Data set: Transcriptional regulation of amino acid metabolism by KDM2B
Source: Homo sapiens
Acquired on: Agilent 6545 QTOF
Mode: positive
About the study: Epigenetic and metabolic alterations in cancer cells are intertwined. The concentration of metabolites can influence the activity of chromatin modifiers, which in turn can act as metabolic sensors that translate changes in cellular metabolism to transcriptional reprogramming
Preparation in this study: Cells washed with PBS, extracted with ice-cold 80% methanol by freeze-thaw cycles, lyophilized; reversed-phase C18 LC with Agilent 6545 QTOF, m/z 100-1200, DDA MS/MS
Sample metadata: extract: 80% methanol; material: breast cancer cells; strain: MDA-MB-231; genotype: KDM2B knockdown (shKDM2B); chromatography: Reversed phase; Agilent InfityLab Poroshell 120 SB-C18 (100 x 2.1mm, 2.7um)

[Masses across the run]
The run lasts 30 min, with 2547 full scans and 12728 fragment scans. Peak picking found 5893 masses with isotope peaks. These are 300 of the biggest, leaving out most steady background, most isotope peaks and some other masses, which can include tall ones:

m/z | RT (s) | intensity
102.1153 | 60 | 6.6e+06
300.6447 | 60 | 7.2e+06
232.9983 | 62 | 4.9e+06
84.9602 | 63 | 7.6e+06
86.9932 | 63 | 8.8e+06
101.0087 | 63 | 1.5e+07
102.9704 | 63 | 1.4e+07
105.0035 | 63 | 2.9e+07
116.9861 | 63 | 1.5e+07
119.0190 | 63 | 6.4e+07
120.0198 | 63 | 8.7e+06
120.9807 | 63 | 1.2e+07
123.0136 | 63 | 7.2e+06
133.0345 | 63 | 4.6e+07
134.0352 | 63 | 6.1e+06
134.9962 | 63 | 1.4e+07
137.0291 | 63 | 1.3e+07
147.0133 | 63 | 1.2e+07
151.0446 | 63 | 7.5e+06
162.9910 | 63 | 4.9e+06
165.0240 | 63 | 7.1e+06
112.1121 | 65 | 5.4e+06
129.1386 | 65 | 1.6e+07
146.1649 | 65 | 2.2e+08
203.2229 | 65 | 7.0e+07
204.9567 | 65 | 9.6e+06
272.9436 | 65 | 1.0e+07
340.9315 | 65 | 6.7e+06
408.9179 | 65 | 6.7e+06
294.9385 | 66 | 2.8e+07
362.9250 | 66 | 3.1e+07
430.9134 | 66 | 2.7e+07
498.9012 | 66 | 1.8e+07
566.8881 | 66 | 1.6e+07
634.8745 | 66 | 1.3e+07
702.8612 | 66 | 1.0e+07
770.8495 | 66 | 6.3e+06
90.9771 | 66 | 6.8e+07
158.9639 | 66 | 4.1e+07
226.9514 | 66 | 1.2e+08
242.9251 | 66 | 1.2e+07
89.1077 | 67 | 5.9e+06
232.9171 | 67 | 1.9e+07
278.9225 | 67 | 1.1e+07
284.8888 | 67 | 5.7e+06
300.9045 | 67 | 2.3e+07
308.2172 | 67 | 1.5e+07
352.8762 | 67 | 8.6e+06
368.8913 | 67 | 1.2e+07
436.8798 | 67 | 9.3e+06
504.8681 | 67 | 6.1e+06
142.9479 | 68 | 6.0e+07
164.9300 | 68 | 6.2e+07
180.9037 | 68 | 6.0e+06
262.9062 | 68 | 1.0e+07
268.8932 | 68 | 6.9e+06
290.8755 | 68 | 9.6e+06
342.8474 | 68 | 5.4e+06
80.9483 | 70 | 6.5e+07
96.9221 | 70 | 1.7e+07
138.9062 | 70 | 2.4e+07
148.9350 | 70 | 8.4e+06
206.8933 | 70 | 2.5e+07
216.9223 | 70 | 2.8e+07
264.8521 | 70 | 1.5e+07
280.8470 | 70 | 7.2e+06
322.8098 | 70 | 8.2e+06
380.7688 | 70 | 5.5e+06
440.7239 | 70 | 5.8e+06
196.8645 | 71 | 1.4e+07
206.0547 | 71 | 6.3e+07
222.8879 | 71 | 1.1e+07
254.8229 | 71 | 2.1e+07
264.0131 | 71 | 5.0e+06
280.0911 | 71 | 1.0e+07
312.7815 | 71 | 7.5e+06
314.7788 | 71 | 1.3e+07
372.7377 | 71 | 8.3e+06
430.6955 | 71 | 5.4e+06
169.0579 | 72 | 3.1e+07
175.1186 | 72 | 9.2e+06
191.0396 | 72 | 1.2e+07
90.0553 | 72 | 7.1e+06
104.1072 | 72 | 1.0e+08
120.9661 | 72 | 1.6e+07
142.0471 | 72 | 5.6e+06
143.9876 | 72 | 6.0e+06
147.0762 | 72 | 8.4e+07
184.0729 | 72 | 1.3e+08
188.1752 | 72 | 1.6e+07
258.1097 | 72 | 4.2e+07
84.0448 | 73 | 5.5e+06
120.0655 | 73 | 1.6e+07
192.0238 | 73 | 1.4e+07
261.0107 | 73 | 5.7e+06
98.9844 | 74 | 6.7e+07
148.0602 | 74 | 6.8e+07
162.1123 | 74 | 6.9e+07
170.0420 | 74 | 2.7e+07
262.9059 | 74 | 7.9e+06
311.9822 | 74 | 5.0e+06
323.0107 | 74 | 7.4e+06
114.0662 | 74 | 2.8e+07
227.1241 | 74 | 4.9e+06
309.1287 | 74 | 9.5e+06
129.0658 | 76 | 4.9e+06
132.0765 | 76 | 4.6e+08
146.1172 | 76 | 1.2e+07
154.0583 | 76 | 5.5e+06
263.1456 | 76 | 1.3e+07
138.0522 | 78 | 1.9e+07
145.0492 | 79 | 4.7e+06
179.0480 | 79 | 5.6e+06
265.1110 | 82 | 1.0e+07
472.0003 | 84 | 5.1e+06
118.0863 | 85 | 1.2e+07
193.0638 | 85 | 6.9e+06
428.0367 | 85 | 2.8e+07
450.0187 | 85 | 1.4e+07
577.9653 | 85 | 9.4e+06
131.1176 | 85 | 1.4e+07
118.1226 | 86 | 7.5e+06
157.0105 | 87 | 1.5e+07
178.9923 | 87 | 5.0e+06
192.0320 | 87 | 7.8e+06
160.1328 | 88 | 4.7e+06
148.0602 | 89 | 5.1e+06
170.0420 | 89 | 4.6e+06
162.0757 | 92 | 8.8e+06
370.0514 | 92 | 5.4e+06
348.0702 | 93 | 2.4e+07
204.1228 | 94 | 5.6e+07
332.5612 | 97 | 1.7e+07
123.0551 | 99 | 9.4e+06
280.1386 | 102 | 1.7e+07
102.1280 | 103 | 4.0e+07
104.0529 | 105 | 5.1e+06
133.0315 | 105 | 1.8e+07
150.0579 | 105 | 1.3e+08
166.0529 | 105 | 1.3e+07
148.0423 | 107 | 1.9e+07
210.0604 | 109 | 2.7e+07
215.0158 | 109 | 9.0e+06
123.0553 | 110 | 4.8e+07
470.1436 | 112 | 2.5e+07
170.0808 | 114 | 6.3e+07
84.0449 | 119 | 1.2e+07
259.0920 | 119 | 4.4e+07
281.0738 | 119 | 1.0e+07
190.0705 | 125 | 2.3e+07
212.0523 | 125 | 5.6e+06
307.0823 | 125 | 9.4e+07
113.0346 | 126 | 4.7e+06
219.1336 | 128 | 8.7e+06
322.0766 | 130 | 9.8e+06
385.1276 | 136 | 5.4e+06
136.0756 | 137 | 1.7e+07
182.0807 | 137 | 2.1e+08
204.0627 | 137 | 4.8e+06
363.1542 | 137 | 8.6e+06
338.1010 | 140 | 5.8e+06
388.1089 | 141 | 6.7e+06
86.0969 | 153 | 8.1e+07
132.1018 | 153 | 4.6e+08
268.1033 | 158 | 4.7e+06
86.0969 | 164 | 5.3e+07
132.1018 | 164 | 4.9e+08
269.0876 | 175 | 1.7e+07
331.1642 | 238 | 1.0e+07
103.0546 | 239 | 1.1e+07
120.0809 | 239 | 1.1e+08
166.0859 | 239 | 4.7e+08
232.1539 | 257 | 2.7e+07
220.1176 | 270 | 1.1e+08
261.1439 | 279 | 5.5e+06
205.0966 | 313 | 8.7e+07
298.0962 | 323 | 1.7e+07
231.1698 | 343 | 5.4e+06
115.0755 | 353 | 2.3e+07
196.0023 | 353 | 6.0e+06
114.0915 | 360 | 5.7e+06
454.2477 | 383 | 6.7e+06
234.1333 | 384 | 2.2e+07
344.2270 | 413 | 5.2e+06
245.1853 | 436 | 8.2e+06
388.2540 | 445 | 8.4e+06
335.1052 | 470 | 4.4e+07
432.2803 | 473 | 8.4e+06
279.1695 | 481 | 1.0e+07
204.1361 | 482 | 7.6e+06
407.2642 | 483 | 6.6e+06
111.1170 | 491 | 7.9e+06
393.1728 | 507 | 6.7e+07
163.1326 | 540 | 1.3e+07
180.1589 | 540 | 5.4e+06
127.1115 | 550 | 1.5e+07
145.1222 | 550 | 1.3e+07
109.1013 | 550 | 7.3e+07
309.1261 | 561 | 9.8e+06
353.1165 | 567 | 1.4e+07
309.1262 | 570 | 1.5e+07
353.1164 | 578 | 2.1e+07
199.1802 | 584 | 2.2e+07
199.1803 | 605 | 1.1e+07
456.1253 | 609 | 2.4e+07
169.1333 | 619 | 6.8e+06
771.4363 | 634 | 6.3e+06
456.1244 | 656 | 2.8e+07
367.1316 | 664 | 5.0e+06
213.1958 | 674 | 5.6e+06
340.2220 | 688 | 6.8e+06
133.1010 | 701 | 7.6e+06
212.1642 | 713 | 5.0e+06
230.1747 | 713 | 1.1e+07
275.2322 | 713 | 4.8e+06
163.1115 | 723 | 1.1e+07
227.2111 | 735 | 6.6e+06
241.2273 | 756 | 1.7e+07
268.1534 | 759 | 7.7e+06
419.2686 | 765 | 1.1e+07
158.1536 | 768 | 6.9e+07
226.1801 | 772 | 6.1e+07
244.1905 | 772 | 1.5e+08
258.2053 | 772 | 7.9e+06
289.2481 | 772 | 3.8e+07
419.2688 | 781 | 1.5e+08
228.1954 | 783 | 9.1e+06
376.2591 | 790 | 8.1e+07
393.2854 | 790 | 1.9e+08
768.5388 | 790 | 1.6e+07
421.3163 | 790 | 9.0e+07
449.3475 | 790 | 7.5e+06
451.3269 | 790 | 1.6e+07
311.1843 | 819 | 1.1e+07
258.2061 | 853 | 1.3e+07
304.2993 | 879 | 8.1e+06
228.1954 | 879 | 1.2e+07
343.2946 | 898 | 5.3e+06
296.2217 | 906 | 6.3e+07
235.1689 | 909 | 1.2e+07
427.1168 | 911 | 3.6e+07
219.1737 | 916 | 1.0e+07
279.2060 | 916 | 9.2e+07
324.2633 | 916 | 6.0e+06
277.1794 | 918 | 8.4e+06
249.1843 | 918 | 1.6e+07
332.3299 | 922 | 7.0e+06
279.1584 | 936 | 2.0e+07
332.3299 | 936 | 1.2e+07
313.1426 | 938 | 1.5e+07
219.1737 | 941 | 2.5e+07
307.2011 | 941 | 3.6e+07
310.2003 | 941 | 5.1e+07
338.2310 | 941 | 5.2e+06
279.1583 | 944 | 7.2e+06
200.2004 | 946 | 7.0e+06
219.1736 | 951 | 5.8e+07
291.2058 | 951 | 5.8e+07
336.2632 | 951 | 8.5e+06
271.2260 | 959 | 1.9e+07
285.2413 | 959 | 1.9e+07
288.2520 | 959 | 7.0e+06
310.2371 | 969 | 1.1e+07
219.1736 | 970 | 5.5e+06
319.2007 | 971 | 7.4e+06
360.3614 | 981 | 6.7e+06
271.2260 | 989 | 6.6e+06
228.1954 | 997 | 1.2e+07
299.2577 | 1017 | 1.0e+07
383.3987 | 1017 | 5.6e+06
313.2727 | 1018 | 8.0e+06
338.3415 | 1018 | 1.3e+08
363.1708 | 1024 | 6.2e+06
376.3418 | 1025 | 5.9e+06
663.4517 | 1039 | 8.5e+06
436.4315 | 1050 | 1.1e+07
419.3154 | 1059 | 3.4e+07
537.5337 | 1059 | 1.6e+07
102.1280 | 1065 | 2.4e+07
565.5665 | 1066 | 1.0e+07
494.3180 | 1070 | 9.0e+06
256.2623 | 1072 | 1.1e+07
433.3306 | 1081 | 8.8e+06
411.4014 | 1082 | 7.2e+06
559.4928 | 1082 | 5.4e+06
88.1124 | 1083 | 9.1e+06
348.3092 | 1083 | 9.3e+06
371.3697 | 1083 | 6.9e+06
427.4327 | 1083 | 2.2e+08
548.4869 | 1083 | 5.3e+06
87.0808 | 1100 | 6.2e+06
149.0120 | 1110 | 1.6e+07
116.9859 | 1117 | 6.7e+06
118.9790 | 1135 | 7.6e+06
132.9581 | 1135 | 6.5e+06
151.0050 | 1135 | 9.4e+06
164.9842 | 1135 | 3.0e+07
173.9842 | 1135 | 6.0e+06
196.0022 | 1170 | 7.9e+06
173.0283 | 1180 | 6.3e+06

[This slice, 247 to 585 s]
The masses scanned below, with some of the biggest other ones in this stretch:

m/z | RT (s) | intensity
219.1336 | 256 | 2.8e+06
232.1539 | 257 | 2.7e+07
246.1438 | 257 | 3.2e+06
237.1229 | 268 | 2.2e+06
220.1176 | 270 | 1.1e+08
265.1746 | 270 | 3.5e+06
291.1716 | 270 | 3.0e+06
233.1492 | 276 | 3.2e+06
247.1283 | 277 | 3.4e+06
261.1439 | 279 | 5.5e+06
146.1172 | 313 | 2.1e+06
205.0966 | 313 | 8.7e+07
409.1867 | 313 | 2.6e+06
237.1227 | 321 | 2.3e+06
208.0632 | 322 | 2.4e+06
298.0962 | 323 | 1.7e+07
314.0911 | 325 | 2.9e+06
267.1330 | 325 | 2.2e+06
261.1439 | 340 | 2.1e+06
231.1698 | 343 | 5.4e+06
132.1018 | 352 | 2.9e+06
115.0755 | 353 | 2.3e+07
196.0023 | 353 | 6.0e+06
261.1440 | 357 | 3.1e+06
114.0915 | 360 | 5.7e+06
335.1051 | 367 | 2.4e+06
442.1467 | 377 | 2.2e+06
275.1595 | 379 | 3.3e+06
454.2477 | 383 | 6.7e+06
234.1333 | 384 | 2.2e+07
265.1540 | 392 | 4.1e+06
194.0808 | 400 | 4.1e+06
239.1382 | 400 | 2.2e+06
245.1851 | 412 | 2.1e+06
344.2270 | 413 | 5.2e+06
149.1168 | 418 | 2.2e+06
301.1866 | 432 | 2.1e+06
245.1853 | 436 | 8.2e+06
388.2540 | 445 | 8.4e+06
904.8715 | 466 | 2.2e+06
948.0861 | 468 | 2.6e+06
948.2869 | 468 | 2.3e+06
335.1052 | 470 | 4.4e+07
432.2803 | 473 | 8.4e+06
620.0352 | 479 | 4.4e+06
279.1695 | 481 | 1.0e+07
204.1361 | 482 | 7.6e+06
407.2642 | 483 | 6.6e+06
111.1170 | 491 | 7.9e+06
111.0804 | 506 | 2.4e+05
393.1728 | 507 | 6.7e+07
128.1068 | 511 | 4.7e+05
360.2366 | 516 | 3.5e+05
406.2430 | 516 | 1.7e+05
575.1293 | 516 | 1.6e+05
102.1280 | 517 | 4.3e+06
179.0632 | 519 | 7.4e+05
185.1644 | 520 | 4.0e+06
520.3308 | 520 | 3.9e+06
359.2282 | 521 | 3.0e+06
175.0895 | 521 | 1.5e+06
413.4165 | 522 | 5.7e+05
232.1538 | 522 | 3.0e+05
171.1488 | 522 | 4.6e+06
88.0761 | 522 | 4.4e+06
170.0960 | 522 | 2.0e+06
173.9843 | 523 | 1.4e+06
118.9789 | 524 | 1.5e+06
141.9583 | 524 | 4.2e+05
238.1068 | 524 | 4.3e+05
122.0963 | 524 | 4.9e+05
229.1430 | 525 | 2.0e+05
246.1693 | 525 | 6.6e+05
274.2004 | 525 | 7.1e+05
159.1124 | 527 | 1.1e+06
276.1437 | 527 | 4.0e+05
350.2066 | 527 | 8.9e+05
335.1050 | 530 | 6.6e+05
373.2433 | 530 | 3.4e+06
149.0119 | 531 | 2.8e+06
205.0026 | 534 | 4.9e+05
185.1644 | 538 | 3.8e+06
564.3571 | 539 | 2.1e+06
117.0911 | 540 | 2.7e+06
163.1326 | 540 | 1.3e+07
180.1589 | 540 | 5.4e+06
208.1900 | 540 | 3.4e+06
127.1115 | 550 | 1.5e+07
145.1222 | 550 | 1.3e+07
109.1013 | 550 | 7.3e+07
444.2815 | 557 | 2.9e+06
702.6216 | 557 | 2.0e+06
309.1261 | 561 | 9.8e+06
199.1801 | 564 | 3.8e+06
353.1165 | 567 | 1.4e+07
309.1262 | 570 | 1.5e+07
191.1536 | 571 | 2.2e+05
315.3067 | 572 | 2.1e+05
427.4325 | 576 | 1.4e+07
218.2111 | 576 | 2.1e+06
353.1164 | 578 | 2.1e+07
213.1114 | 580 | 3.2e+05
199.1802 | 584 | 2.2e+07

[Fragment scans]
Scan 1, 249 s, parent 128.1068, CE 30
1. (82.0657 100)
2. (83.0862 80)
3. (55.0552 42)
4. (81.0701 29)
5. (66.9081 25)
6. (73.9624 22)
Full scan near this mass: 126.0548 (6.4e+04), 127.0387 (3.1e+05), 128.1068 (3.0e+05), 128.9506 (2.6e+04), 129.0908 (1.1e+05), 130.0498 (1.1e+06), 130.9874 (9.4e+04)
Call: Composition C7H14NO+; not identified further.
Fragment ions: 55.0552 C4H7+ | 81.0701 C6H9+ | 82.0657 C5H8N+ | 83.0862 C6H11+
Ranked candidates for C7H13NO [M+H]+: N-Cyclohexylformamide, O=CNC1CCCCC1 8% | Cyclohexanecarboxamide, NC(=O)C1CCCCC1 4% | (NE)-N-(cyclohexylmethylidene)hydroxylamine, ON=CC1CCCCC1 4% | 2-hydroxy-4-methylhexanenitrile, CCC(C)CC(O)C#N 3% | not listed 81%

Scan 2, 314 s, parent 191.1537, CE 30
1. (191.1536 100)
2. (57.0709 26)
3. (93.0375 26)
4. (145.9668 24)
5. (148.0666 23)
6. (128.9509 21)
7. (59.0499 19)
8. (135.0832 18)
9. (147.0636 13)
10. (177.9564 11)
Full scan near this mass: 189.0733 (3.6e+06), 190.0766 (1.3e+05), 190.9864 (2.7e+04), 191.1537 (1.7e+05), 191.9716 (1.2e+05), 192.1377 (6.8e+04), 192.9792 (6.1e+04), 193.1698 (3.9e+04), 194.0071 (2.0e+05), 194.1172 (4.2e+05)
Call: Formula: undetermined. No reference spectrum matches.

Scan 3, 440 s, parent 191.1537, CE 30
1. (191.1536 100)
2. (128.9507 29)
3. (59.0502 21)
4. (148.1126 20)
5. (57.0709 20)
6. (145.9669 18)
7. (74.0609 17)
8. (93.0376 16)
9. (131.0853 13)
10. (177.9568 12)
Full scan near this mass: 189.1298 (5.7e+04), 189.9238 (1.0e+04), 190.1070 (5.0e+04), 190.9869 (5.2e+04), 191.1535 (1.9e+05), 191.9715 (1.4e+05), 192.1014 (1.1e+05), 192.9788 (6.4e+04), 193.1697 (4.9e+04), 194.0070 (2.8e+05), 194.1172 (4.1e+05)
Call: Small ions: 148.1126 C10H14N+. Formula: undetermined. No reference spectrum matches.

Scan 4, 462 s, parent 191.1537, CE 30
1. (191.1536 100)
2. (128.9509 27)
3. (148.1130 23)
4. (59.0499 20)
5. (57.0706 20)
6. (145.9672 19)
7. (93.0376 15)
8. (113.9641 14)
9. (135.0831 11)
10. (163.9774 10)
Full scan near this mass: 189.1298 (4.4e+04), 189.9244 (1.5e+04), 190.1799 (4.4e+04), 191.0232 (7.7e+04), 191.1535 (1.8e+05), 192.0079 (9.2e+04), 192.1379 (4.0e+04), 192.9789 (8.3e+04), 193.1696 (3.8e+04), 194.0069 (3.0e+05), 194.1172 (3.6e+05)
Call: Small ions: 148.1130 C10H14N+. Formula: undetermined. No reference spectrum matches.

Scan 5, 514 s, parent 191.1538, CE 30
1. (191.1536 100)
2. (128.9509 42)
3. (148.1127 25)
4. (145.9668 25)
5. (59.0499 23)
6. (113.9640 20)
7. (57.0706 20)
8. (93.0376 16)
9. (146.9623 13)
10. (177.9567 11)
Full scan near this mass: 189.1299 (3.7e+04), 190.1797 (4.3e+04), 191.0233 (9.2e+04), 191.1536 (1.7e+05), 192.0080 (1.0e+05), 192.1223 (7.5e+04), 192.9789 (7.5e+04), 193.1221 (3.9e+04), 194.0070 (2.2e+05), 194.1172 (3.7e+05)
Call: Small ions: 148.1127 C10H14N+, 57.0706 C4H9+. Formula: undetermined. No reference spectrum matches.

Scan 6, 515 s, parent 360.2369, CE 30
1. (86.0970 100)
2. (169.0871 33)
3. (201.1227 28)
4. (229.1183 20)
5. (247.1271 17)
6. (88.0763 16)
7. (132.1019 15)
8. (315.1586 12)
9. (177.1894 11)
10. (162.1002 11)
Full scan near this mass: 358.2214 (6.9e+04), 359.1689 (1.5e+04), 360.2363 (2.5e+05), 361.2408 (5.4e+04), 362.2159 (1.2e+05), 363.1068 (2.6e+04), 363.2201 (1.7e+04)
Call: Ion formula probably C18H34NO6+.
Fragment ions: 86.0970 C5H12N+ | 88.0763 C4H10NO+ | 132.1019 C6H14NO2+ | 169.0871 C9H13O3+
Ranked candidates for C18H33NO6 [M+H]+: CCC(C)C(C(=O)O)N(C(=O)CCCCCO)C(=O)CCCCCO 28% | CC(C)CC(C(=O)O)N(C(=O)CCCCCO)C(=O)CCCCCO (in silico) 3% | not listed 69%

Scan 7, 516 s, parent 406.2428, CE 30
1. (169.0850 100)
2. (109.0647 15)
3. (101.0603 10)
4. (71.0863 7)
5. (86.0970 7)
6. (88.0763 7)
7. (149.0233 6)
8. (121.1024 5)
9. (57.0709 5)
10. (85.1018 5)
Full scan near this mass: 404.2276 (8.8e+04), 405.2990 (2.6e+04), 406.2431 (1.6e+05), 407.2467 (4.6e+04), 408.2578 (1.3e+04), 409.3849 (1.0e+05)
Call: Small ions: 109.0647 C7H9O+, 101.0603 C5H9O2+, 88.0763 C4H10NO+, 86.0970 C5H12N+, 71.0863 C5H11+. Formula: undetermined. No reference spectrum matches.

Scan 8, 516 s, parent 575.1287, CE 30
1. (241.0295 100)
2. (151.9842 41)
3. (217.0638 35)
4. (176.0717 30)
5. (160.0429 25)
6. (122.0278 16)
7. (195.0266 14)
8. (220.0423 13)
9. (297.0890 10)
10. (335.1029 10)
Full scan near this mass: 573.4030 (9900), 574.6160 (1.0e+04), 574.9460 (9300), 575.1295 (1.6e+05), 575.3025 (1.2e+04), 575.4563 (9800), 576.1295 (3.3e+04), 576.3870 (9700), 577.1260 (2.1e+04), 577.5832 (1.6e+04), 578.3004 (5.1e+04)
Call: [M+H]+ of C22H30N4O8S3; a weak lead is CC1(C)SC(C(NC(=O)Cc2ccccc2)C(=O)NC(CSSCC(N)C(=O)O)C(=O)O)NC1C(=O)O or something close to it.
Fragment ions: 122.0278 C3H8NO2S+ | 151.9842 C3H6NO2S2+ | 160.0429 C6H10NO2S+ | 176.0717 C10H10NO2+ | 220.0423 C9H8N4OS+•
Ranked candidates for C22H30N4O8S3 [M+H]+: CC1(C)SC(C(NC(=O)Cc2ccccc2)C(=O)NC(CSSCC(N)C(=O)O)C(=O)O)NC1C(=O)O 42% | not listed 58%

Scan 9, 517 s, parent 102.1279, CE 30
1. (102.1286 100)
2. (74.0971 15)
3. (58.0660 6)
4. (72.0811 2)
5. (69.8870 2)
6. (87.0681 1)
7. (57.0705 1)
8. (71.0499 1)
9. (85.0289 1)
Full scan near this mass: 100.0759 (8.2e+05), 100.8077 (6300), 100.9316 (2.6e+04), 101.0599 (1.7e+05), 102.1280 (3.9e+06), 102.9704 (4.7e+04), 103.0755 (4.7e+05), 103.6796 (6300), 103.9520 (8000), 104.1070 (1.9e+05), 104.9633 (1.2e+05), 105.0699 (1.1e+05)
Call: Likely Triethylamine, CCN(CC)CC (C6H15N, [M+H]+). Likely class: Organonitrogen compounds.
Fragment ions: 57.0705 C4H9+ | 58.0660 C3H8N+ | 72.0811 C4H10N+ | 74.0971 C4H12N+ | 102.1286 C6H16N+ precursor
Ranked candidates for C6H15N [M+H]+: Triethylamine, CCN(CC)CC 76% | not listed 24%

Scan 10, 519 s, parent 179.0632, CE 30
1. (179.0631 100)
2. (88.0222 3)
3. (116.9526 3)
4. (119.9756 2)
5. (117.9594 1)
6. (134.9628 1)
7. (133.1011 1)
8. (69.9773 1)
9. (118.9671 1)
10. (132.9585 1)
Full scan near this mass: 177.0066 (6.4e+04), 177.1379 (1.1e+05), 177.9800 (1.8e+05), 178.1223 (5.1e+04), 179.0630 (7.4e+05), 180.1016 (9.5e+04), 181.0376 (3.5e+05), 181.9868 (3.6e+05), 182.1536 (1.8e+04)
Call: Likely inorganic or metal-containing ion. This scan alone may not settle the call.

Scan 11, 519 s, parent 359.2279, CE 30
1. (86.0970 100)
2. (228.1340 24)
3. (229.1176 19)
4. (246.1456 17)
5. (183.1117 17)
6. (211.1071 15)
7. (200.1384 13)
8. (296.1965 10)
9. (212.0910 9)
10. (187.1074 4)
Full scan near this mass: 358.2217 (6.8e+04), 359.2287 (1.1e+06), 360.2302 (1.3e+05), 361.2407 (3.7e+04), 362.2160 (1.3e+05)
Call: [M+H]+ of C16H30N4O5; a weak lead is Leu-Asn-Ile, CCC(C)C(NC(=O)C(CC(N)=O)NC(=O)C(N)CC(C)C)C(=O)O or something close to it.
Fragment ions: 86.0970 C5H12N+ | 246.1456 C10H20N3O4+
Ranked candidates for C16H30N4O5 [M+H]+: Leu-Asn-Ile, CCC(C)C(NC(=O)C(CC(N)=O)NC(=O)C(N)CC(C)C)C(=O)O 17% | Ile-Asn-Ile, CCC(C)C(N)C(=O)NC(CC(N)=O)C(=O)NC(C(=O)O)C(C)CC 12% | Ile-Asn-Leu, CCC(C)C(N)C(=O)NC(CC(N)=O)C(=O)NC(CC(C)C)C(=O)O 7% | Leu-Asn-Leu, CC(C)CC(N)C(=O)NC(CC(N)=O)C(=O)NC(CC(C)C)C(=O)O 6% | not listed 58%

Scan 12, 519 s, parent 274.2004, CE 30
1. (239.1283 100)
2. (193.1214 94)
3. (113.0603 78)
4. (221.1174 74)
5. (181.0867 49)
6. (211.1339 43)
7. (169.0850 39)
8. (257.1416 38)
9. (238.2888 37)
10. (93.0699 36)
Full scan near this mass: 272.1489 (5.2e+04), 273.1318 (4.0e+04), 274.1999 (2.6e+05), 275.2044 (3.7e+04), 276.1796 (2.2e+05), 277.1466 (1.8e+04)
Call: Ion formula probably C14H28NO4+. This scan alone may not settle the call. Much of the strong signal is not assigned to this ion.

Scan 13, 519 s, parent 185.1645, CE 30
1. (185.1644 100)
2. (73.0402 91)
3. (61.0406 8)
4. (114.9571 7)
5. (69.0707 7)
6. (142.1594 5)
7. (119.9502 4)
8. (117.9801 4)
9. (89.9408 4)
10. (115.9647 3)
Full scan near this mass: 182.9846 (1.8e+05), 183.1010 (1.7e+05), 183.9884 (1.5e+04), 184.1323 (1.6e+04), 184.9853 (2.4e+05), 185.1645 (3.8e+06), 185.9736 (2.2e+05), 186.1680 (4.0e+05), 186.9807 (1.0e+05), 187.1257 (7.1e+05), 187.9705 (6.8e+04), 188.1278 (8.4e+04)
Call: Ion formula probably C10H21N2O+.
Fragment ions: 69.0707 C5H9+ | 73.0402 C2H5N2O+ | 142.1594 C9H20N+ | 185.1644 C10H21N2O+ precursor

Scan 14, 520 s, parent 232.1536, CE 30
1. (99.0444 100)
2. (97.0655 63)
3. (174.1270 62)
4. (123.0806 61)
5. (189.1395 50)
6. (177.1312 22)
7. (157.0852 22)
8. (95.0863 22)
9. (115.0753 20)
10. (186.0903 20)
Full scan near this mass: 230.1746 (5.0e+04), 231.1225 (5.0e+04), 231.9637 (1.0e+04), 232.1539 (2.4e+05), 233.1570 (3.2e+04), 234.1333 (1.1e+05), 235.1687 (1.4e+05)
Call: Likely formula C11H18O4 ([M+NH4]+, ion C11H22NO4+).
Fragment ions: 95.0863 C7H11+ | 97.0655 C6H9O+ | 99.0444 C5H7O2+ | 115.0753 C6H11O2+ | 123.0806 C8H11O+

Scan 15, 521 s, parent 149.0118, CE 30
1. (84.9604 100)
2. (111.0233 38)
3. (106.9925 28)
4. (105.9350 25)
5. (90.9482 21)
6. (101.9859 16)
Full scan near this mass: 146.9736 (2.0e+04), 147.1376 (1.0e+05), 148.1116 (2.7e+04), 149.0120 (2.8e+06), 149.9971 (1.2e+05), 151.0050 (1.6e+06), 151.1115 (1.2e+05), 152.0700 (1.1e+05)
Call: Likely inorganic or metal-containing ion. This scan alone may not settle the call.

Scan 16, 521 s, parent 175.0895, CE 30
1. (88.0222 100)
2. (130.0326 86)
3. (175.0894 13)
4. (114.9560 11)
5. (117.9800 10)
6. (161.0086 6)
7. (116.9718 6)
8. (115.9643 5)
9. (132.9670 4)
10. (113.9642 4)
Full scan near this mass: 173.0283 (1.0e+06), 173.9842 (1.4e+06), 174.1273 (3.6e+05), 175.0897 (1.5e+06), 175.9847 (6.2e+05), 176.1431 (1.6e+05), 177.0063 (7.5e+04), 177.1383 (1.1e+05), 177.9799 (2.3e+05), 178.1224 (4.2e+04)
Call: Likely formula C7H14N2OS ([M+H]+, ion C7H15N2OS+).
Fragment ions: 88.0222 C3H6NS+ | 130.0326 C5H8NOS+ | 175.0894 C7H15N2OS+ precursor
Ranked candidates for C7H14N2OS [M+H]+: N,N-dimethylmorpholine-4-carbothioamide, CN(C)C(=S)N1CCOCC1 37% | not listed 63%

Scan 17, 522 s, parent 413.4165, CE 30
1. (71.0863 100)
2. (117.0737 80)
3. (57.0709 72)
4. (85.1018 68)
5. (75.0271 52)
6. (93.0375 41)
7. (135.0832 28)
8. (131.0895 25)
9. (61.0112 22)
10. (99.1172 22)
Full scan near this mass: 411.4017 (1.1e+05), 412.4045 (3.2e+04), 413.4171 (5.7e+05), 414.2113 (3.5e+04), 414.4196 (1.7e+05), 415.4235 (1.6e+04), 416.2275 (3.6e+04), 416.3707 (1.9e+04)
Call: Small ions: 99.1172 C7H15+, 85.1018 C6H13+, 71.0863 C5H11+. Formula: undetermined. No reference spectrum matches.

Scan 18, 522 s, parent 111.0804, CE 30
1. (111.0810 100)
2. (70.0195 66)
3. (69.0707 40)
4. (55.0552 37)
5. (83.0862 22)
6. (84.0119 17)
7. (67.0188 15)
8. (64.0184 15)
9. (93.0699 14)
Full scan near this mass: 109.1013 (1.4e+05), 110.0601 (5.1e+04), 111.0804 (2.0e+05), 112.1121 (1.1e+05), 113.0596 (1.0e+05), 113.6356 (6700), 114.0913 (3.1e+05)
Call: Ion formula probably C7H11O+.
Fragment ions: 55.0552 C4H7+ | 67.0188 C4H3O+ | 69.0707 C5H9+ | 83.0862 C6H11+ | 93.0699 C7H9+ | 111.0810 C7H11O+ precursor

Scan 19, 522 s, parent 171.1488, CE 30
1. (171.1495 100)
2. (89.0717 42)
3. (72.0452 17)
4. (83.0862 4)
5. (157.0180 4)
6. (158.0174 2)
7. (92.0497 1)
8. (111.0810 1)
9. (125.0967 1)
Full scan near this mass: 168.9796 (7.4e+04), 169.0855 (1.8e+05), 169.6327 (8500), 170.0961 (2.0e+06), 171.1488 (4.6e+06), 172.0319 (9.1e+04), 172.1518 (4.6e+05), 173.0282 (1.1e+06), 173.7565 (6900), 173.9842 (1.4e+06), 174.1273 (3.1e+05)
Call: [M+H]+ of C9H18N2O; best candidate, uncertain: 3-Cyclohexyl-1,1-dimethylurea, CN(C)C(=O)NC1CCCCC1.
Fragment ions: 72.0452 C3H6NO+ | 83.0862 C6H11+ | 89.0717 C3H9N2O+ | 171.1495 C9H19N2O+ precursor
Ranked candidates for C9H18N2O [M+H]+: 3-Cyclohexyl-1,1-dimethylurea, CN(C)C(=O)NC1CCCCC1 65% | not listed 35%

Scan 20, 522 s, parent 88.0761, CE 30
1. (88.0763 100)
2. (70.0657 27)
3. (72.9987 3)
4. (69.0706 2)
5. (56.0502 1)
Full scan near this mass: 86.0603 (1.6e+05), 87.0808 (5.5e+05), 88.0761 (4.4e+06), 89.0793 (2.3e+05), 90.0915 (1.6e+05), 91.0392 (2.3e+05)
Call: Composition C4H10NO+; not identified further.
Fragment ions: 56.0502 C3H6N+ | 70.0657 C4H8N+ | 88.0763 C4H10NO+ precursor
Ranked candidates: Diethanolamine, OCCNCCO as [M+H-H2O]+ 28% | 1,2-dimethylaziridin-2-ol, CN1CC1(C)O as [M+H]+ 5% | 2-(1-Aziridinyl)ethanol, OCCN1CC1 as [M+H]+ 4% | not listed 63%

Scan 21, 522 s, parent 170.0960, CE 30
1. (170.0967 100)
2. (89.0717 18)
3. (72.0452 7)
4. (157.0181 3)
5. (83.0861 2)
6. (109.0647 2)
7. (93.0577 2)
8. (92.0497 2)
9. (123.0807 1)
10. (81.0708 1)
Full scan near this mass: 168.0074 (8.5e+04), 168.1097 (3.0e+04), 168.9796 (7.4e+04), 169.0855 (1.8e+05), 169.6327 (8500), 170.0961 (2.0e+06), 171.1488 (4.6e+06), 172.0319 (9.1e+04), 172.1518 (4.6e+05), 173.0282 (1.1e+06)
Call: Composition C12H12N+; not identified further.

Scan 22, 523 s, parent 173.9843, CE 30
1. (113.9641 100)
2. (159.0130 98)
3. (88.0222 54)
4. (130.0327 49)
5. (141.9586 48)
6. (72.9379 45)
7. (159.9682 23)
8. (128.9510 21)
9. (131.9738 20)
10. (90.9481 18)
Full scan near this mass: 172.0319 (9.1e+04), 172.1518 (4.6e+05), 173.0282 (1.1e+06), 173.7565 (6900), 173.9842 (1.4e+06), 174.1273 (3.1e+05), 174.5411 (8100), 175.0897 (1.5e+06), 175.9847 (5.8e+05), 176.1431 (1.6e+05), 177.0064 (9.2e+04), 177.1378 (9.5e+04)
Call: Likely inorganic or metal-containing ion.

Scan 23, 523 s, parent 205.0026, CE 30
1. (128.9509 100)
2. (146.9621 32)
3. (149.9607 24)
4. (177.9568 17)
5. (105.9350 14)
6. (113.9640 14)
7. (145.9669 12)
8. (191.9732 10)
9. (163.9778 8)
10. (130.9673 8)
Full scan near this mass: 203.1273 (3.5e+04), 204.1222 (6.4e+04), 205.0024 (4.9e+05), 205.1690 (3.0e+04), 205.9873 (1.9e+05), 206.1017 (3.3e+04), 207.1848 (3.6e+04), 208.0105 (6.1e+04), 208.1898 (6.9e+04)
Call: Likely inorganic or metal-containing ion.

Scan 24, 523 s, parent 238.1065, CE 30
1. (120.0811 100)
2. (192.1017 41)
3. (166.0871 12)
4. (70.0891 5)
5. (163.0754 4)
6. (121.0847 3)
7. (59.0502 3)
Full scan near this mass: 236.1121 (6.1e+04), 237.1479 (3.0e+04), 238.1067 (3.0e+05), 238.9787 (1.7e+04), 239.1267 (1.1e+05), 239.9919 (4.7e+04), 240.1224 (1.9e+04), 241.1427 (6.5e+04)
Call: Likely formula C12H15NO4 ([M+H]+, ion C12H16NO4+). Likely class: Carboxylic acids and derivatives.
Fragment ions: 120.0811 C8H10N+ | 163.0754 C10H11O2+ | 166.0871 C9H12NO2+ | 192.1017 C11H14NO2+

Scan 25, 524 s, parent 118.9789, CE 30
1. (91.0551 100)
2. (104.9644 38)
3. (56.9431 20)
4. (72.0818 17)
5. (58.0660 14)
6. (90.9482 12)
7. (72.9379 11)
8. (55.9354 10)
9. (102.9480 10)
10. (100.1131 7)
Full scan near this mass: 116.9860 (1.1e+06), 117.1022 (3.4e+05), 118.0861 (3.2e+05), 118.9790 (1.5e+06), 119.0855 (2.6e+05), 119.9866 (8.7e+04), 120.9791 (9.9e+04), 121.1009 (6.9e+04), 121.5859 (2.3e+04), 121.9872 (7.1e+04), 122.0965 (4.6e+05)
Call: Likely inorganic or metal-containing ion. This scan alone may not settle the call.

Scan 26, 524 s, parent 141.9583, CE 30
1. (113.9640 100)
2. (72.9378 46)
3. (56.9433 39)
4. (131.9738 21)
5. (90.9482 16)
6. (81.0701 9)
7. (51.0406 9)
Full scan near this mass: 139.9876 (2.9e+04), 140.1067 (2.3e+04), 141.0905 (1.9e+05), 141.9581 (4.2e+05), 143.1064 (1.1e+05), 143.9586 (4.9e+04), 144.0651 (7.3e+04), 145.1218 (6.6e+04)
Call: Likely inorganic or metal-containing ion.

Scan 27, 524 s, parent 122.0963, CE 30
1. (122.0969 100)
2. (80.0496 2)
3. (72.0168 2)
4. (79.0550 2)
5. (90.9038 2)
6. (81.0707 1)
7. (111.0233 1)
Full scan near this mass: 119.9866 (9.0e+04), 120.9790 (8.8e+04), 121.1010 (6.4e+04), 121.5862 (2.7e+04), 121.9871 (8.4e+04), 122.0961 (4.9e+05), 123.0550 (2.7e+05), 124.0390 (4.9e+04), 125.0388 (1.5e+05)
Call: Composition C8H12N+; not identified further. Likely class: Pyridines and derivatives.
Fragment ions: 79.0550 C6H7+ | 80.0496 C5H6N+ | 81.0707 C6H9+ | 122.0969 C8H12N+ precursor

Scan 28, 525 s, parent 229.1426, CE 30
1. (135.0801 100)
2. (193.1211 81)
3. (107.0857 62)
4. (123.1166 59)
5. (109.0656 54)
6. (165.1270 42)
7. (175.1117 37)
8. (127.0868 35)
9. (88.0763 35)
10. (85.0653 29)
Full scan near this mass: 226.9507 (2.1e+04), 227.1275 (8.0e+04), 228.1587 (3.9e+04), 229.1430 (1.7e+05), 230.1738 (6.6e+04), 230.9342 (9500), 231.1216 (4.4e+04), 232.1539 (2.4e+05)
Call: Neutral losses: 3 H2O to 175.1117, CH2O2 + H2O to 165.1270. Small ions: 109.0656 C7H9O+, 107.0857 C8H11+, 85.0653 C5H9O+. Formula: undetermined. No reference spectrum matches.

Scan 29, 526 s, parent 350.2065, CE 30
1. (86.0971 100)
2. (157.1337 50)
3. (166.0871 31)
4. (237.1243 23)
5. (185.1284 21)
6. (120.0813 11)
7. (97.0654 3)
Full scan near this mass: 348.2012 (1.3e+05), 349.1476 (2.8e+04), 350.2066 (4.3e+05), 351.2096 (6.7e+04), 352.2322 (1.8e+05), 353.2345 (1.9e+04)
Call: [M+H]+ of C18H27N3O4; probably Ile-Ala-Phe, CCC(C)C(N)C(=O)NC(C)C(=O)NC(Cc1ccccc1)C(=O)O or a near isomer. Likely class: Polypeptides.
Fragment ions: 86.0971 C5H12N+ | 120.0813 C8H10N+ | 157.1337 C8H17N2O+ | 166.0871 C9H12NO2+ | 185.1284 C9H17N2O2+ | 237.1243 C12H17N2O3+

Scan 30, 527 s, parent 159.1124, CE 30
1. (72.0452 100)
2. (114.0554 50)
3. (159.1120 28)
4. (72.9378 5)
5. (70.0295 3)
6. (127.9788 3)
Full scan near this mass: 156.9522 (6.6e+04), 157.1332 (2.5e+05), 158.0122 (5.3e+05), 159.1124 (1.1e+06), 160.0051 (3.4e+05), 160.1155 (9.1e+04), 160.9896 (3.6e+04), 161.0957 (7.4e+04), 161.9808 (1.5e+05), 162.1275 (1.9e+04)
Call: [M+H]+ of C7H14N2O2; best candidate, uncertain: N,N-dimethylmorpholine-4-carboxamide, CN(C)C(=O)N1CCOCC1.
Fragment ions: 72.0452 C3H6NO+ | 114.0554 C5H8NO2+ | 159.1120 C7H15N2O2+ precursor
Ranked candidates for C7H14N2O2 [M+H]+: N,N-dimethylmorpholine-4-carboxamide, CN(C)C(=O)N1CCOCC1 55% | not listed 45%

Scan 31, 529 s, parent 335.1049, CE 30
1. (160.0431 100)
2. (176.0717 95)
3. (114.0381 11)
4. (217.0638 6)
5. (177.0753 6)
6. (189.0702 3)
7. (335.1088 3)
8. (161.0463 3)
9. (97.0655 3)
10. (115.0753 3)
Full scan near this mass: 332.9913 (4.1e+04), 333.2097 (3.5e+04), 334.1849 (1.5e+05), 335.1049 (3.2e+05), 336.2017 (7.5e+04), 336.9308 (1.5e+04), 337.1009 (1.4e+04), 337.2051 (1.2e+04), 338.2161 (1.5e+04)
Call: [M+H]+ of Penicillin G (C16H18N2O4S); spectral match. CC1(C)SC2C(NC(=O)Cc3ccccc3)C(=O)N2C1C(=O)O.
Fragment ions: 114.0381 C5H8NS+ | 160.0431 C6H10NO2S+ | 176.0717 C10H10NO2+ | 335.1088 C16H19N2O4S+ precursor

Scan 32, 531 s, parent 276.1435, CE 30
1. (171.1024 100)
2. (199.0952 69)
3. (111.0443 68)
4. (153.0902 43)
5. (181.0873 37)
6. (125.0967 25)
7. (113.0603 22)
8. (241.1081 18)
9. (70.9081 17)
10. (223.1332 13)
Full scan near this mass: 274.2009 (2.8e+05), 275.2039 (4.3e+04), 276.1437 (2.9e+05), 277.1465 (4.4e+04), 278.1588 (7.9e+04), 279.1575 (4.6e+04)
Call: Likely formula C12H18O6 ([M+NH4]+, ion C12H22NO6+).
Fragment ions: 111.0443 C6H7O2+ | 113.0603 C6H9O2+ | 125.0967 C8H13O+ | 171.1024 C9H15O3+ | 181.0873 C10H13O3+ | 241.1081 C12H17O5+

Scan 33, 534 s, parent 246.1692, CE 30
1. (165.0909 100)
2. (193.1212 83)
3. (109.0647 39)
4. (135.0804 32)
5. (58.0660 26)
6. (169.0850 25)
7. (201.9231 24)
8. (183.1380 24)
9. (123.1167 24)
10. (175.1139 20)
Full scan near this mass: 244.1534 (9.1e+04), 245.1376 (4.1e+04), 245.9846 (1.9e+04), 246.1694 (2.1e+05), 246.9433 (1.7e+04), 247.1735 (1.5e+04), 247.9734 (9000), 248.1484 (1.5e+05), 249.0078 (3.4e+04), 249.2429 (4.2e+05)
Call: Composition C12H24NO4+; not identified further.
Fragment ions: 109.0647 C7H9O+ | 123.1167 C9H15+ | 135.0804 C9H11O+ | 165.0909 C10H13O2+ | 183.1380 C11H19O2+

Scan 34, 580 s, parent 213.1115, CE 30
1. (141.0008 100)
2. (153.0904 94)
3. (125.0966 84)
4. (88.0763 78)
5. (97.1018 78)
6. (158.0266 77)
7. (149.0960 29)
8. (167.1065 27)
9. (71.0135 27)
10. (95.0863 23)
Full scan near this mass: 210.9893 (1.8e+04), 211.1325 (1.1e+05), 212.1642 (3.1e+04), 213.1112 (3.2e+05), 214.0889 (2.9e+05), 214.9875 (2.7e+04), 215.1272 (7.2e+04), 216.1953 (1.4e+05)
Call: Likely formula C11H16O4 ([M+H]+, ion C11H17O4+).
Fragment ions: 71.0135 C3H3O2+ | 95.0863 C7H11+ | 97.1018 C7H13+ | 125.0966 C8H13O+ | 149.0960 C10H13O+ | 167.1065 C10H15O2+

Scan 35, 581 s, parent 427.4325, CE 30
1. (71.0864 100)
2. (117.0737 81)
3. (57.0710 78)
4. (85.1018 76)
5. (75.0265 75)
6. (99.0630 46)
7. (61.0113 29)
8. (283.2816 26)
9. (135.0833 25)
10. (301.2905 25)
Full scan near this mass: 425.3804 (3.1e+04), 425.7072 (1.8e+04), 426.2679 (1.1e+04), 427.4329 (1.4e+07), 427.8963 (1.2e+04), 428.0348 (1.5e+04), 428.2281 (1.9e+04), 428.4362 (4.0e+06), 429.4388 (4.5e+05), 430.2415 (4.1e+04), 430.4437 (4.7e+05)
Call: Small ions: 85.1018 C6H13+. Formula: undetermined. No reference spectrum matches.

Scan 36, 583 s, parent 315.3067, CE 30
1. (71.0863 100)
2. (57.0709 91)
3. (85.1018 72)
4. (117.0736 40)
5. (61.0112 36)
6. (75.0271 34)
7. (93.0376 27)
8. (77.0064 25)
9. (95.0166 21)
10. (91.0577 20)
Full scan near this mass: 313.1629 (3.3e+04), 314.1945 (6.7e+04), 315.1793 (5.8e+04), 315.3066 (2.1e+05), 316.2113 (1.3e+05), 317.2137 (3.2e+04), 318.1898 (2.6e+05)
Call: Small ions: 85.1018 C6H13+, 71.0863 C5H11+. Formula: undetermined. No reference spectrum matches.

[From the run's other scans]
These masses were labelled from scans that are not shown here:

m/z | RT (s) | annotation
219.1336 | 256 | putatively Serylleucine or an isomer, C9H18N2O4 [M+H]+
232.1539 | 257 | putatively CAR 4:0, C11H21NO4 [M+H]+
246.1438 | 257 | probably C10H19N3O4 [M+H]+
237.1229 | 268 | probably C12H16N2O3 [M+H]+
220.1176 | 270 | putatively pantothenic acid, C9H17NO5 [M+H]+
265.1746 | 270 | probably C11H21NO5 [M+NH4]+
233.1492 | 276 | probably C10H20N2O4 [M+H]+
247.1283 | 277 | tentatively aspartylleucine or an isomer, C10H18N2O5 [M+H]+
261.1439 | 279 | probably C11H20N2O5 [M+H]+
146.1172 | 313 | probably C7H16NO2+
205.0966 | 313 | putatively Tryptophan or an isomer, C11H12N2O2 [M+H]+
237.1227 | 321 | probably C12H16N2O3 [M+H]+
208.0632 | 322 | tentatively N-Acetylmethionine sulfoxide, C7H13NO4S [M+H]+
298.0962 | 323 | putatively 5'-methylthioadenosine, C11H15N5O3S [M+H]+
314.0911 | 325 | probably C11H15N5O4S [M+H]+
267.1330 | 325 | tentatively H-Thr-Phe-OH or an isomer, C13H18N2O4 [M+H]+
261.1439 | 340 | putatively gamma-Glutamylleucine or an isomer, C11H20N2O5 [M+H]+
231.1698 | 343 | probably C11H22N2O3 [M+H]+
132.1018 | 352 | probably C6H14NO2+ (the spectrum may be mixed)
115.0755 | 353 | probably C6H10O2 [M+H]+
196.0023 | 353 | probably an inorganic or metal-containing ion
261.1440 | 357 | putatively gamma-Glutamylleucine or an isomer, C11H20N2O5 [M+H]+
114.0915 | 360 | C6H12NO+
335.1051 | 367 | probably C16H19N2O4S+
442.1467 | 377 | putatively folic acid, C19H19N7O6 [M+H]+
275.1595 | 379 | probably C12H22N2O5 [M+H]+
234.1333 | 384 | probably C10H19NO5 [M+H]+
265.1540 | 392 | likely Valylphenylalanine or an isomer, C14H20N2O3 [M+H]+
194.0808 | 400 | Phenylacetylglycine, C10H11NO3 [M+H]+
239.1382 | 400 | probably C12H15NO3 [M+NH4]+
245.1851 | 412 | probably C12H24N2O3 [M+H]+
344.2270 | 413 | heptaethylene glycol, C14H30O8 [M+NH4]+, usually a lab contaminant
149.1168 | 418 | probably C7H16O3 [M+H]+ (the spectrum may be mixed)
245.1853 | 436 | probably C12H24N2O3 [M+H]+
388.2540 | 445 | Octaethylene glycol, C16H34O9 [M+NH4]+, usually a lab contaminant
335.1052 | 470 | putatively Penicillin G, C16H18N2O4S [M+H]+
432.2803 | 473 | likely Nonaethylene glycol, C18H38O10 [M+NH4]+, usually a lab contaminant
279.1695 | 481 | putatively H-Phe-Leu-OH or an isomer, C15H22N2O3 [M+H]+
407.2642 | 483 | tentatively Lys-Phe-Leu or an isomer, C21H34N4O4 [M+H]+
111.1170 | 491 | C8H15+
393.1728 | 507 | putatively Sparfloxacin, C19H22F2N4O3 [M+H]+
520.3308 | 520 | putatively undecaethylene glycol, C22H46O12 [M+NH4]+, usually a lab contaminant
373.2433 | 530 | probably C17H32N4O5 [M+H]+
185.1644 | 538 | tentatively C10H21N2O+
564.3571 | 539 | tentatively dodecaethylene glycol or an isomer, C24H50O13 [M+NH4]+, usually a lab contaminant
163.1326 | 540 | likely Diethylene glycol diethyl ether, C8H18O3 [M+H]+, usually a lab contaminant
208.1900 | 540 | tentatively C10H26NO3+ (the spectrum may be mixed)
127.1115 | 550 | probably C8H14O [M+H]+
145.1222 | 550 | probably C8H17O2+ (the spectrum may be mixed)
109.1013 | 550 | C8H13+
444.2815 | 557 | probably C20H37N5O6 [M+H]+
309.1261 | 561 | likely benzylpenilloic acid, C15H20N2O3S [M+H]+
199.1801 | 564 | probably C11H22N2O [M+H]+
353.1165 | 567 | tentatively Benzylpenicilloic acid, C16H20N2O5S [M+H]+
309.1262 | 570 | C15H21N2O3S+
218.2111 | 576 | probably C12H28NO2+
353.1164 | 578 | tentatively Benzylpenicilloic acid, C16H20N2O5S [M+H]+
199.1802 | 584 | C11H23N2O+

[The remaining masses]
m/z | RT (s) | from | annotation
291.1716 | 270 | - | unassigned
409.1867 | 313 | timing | probably [2M+H]+ of the molecule that gives 205.0966 (putatively Tryptophan or an isomer)
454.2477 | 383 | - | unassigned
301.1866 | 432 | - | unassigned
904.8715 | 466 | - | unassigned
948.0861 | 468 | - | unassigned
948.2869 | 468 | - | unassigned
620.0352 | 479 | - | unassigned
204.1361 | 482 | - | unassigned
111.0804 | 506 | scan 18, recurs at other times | tentatively C7H11O+ (perhaps background, or a peak's tail)
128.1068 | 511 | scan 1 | C7H14NO+
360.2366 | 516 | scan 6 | tentatively C18H34NO6+
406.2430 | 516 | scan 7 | unassigned
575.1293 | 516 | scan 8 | tentatively CC1(C)SC(C(NC(=O)Cc2ccccc2)C(=O)NC(CSSCC(N)C(=O)O)C(=O)O)NC1C(=O)O or an isomer, C22H30N4O8S3 [M+H]+
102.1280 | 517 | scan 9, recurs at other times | likely Triethylamine, C6H15N [M+H]+, usually a lab contaminant (perhaps background, or a peak's tail)
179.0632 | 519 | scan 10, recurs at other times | probably an inorganic or metal-containing ion (perhaps background, or a peak's tail)
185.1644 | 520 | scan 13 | tentatively C10H21N2O+
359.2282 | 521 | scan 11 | tentatively Leu-Asn-Ile or an isomer, C16H30N4O5 [M+H]+
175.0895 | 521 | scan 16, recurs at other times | probably C7H14N2OS [M+H]+ (perhaps background, or a peak's tail)
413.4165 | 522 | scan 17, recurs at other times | unassigned (perhaps background, or a peak's tail)
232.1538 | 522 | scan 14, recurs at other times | probably C11H18O4 [M+NH4]+ (perhaps background, or a peak's tail)
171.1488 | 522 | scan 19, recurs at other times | tentatively 3-Cyclohexyl-1,1-dimethylurea, C9H18N2O [M+H]+ (perhaps background, or a peak's tail)
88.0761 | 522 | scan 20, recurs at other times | C4H10NO+ (perhaps background, or a peak's tail)
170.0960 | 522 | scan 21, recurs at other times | probably C12H12N+ (perhaps background, or a peak's tail)
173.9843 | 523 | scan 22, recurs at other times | probably an inorganic or metal-containing ion (perhaps background, or a peak's tail)
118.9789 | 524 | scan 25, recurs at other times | probably an inorganic or metal-containing ion (perhaps background, or a peak's tail)
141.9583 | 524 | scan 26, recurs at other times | probably an inorganic or metal-containing ion (perhaps background, or a peak's tail)
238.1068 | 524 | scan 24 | probably C12H15NO4 [M+H]+
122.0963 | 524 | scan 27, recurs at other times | C8H12N+ (perhaps background, or a peak's tail)
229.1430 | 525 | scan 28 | unassigned
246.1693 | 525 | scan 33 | C12H24NO4+
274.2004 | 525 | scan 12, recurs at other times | tentatively C14H28NO4+ (the spectrum may be mixed) (perhaps background, or a peak's tail)
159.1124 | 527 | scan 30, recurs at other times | tentatively N,N-dimethylmorpholine-4-carboxamide, C7H14N2O2 [M+H]+ (perhaps background, or a peak's tail)
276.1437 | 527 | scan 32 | probably C12H18O6 [M+NH4]+
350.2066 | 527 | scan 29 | likely Ile-Ala-Phe or an isomer, C18H27N3O4 [M+H]+
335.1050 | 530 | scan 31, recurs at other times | putatively Penicillin G, C16H18N2O4S [M+H]+ (perhaps background, or a peak's tail)
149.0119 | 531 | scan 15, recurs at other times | probably an inorganic or metal-containing ion (perhaps background, or a peak's tail)
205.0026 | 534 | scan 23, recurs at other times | probably an inorganic or metal-containing ion (perhaps background, or a peak's tail)
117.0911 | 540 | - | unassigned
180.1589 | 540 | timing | probably [M+NH4]+ of the molecule that gives 163.1326 (likely Diethylene glycol diethyl ether), usually a lab contaminant
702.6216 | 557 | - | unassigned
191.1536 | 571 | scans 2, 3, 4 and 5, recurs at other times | unassigned (perhaps background, or a peak's tail)
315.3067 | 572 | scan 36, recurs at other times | unassigned (perhaps background, or a peak's tail)
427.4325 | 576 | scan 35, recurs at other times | unassigned (perhaps background, or a peak's tail)
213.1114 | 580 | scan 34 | probably C11H16O4 [M+H]+

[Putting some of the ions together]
- At 313 s, 2 masses probably come from one molecule, putatively Tryptophan or an isomer (C11H12N2O2): 205.0966 [M+H]+ and 409.1867 [2M+H]+.
- At 540 s, 2 masses probably come from one molecule, likely Diethylene glycol diethyl ether (C8H18O3), usually a lab contaminant: 163.1326 [M+H]+ and 180.1589 [M+NH4]+.